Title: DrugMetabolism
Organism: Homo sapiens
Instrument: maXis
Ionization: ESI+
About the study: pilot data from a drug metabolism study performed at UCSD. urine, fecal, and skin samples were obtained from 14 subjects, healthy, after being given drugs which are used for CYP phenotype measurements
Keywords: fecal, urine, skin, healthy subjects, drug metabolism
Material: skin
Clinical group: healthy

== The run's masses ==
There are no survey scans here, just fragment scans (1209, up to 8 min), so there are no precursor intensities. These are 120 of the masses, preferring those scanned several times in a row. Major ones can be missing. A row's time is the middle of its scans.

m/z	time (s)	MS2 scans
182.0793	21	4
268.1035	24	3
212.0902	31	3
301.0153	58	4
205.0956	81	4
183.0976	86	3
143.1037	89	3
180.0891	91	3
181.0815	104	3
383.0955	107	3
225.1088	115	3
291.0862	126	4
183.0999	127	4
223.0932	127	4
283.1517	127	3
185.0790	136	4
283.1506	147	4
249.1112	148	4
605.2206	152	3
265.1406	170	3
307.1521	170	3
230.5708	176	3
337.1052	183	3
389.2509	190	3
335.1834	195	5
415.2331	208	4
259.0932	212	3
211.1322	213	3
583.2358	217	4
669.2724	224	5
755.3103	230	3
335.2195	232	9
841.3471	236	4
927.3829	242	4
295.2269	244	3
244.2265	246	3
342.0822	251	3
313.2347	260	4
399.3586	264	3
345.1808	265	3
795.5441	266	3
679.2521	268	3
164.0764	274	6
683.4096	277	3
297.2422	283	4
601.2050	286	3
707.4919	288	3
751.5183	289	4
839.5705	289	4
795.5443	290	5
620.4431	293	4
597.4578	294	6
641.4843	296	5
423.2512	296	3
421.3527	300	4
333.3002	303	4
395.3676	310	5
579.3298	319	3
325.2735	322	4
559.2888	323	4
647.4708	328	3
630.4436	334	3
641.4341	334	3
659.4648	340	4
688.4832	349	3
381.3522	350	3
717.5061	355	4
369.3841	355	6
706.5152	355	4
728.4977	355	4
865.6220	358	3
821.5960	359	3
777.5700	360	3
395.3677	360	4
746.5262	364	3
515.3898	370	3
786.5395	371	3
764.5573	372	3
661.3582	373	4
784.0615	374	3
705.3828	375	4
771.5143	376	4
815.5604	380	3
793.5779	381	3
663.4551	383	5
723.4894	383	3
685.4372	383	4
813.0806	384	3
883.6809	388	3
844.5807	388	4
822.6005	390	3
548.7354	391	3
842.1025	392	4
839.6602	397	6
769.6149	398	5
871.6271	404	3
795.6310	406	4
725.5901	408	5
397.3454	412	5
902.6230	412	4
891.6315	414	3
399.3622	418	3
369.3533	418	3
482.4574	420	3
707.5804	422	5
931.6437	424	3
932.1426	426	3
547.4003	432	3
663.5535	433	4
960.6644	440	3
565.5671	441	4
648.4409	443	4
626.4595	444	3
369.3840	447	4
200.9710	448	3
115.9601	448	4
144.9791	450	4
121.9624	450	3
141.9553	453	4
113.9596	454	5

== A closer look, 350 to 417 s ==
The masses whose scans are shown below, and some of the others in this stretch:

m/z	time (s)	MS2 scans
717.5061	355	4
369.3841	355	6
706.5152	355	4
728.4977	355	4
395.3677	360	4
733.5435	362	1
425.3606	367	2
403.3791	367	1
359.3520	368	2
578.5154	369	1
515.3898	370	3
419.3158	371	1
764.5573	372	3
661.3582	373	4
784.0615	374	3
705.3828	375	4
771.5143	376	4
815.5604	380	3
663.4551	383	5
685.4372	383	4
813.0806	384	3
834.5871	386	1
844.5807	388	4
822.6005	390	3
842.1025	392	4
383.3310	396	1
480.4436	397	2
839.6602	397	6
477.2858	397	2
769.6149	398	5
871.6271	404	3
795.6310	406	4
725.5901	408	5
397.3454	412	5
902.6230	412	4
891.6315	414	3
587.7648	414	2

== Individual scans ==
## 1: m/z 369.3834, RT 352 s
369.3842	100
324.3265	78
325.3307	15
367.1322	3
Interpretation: Ion formula probably C23H49N2O+. Confidence 0.68.
Assigned peaks:
324.3265 C21H42NO+ (loss of C2H7N)
369.3842 precursor
Chance of each structure for C23H48N2O [M+H]+:
Stearamidopropyl dimethylamine, CCCCCCCCCCCCCCCCCC(=O)NCCCN(C)C: 0.33
N-[3-(dimethylamino)propyl]-16-methylheptadecanamide, CC(C)CCCCCCCCCCCCCCC(=O)NCCCN(C)C: 0.19
N-[1-(dimethylamino)propan-2-yl]octadecanamide, CCCCCCCCCCCCCCCCCC(=O)NC(C)CN(C)C: 0.03
other: 0.45

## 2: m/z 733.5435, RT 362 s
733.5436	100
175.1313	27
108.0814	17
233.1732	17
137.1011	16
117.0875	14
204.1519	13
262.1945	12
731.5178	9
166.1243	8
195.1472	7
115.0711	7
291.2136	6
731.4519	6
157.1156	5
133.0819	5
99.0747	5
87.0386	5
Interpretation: Ion formula probably C38H78NaO11+. Another ion of the same compound would help confirm this.

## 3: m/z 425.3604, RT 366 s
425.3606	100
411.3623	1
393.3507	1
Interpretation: Ion formula probably C24H50NaO4+. Another ion of the same compound would help confirm this.

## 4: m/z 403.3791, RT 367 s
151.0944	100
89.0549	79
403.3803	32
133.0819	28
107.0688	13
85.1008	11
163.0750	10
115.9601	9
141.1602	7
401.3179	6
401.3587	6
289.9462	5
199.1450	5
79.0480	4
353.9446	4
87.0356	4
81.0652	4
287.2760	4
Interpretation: Ion C24H51O4+, likely [M+H]+ of C24H50O4; structure open. A better scan would help confirm this. Confidence 0.77.
Assigned peaks:
85.1008 C6H13+
107.0688 C4H11O3+
151.0944 C6H15O4+
403.3803 precursor
Chance of each structure for C24H50O4 [M+H]+:
2-[2-(2-octadecoxyethoxy)ethoxy]ethanol, CCCCCCCCCCCCCCCCCCOCCOCCOCCO: 0.29
1-[2-[2-(2-nonoxyethoxy)ethoxy]ethoxy]nonane, CCCCCCCCCOCCOCCOCCOCCCCCCCCC: 0.03
other: 0.68

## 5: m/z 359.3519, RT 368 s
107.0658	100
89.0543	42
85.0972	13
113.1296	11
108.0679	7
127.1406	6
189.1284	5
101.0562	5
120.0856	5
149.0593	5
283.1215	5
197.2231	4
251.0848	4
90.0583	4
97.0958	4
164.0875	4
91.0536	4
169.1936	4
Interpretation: The ion is C22H47O3+. A better scan would help confirm this. Much of the strong signal is not assigned to this ion.

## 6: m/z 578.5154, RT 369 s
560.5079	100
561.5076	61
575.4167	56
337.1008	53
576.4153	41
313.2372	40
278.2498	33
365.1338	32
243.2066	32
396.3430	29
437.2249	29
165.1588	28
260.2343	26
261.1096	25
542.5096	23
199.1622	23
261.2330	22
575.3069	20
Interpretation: Ion formula probably C36H68NO4+.

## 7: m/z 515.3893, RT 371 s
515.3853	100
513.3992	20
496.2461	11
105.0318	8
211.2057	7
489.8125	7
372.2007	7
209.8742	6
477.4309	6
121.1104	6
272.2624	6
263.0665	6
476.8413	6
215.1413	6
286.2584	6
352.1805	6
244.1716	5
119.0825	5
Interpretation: Ion formula probably C27H56NaO7+. Another ion of the same compound would help confirm this.

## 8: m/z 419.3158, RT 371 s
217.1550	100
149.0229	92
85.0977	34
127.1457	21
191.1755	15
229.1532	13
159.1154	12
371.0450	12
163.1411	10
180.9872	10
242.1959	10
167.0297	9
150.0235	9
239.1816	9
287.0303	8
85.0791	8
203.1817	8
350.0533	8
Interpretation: Ion formula probably C26H43O4+. Much of the strong signal is not assigned to this ion.

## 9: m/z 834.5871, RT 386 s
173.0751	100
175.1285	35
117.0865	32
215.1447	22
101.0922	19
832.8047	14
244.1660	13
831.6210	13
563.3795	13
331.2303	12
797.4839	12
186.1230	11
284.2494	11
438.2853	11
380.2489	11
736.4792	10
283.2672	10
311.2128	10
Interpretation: Ion formula probably C48H83NO8P+. What was isolated is the M+2 isotope of that ion.

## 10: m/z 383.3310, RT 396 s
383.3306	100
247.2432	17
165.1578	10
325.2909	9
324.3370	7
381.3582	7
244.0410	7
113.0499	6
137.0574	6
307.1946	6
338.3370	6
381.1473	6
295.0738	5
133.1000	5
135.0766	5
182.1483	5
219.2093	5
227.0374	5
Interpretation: Ion formula probably C27H43O+. A better scan would help confirm this.

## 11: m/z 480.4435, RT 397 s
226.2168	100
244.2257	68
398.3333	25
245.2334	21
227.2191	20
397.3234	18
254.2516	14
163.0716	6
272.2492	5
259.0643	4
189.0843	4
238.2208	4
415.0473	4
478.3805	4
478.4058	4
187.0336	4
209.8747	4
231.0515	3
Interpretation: Ion formula probably C30H58NO3+. A better scan would help confirm this. Confidence 0.72.
Assigned peaks:
226.2168 C14H28NO+
244.2257 C14H30NO2+

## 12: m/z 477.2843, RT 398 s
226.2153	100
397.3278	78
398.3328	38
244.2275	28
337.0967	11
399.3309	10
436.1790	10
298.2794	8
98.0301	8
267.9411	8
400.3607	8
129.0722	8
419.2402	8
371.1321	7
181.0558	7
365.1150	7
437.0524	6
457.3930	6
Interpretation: Ion formula probably C22H46NaO7S+. A better scan would help confirm this. Much of the strong signal is not assigned to this ion.

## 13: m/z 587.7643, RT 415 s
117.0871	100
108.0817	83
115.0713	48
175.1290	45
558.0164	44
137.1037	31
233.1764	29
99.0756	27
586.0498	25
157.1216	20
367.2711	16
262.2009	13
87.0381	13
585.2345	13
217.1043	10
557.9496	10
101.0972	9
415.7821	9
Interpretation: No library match. No formula scored well. Fragments with one fitting formula: 108.0817 C7H10N+, 101.0972 C6H13O+.

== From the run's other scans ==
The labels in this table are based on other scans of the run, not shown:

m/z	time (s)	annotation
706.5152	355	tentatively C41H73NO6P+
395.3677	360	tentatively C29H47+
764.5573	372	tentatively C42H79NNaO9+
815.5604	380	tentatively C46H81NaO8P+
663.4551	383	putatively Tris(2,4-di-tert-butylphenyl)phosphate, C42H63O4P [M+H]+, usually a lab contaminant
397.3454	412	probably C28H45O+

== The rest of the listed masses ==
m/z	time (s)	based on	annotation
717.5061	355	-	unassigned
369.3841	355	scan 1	tentatively C23H49N2O+
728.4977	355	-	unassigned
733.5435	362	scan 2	tentatively C38H78NaO11+
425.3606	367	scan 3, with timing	probably [M+Na]+ of the molecule that gives 403.3791 (C24H50O4)
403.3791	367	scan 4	probably C24H50O4 [M+H]+
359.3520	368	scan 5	probably C22H47O3+ (the spectrum may be mixed)
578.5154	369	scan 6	tentatively C36H68NO4+
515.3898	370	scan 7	tentatively C27H56NaO7+
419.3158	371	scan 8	tentatively C26H43O4+ (the spectrum may be mixed)
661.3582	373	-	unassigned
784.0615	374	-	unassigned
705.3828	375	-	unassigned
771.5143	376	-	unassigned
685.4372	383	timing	probably [M+Na]+ of the molecule that gives 663.4551 (putatively Tris(2,4-di-tert-butylphenyl)phosphate), usually a lab contaminant
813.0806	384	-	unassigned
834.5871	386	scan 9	perhaps an isotope peak of C48H83NO8P+
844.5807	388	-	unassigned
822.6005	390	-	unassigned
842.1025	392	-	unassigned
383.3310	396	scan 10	tentatively C27H43O+
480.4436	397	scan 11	tentatively C30H58NO3+
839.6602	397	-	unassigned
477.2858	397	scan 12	tentatively C22H46NaO7S+ (the spectrum may be mixed)
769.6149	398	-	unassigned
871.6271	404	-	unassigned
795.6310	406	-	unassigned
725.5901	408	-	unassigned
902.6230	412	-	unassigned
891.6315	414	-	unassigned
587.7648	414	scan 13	unassigned

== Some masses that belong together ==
- At 367 s, 2 masses probably come from one molecule, C24H50O4: 403.3791 [M+H]+ and 425.3606 [M+Na]+.
- At 383 s, 2 masses probably come from one molecule, putatively Tris(2,4-di-tert-butylphenyl)phosphate (C42H63O4P), usually a lab contaminant: 663.4551 [M+H]+ and 685.4372 [M+Na]+.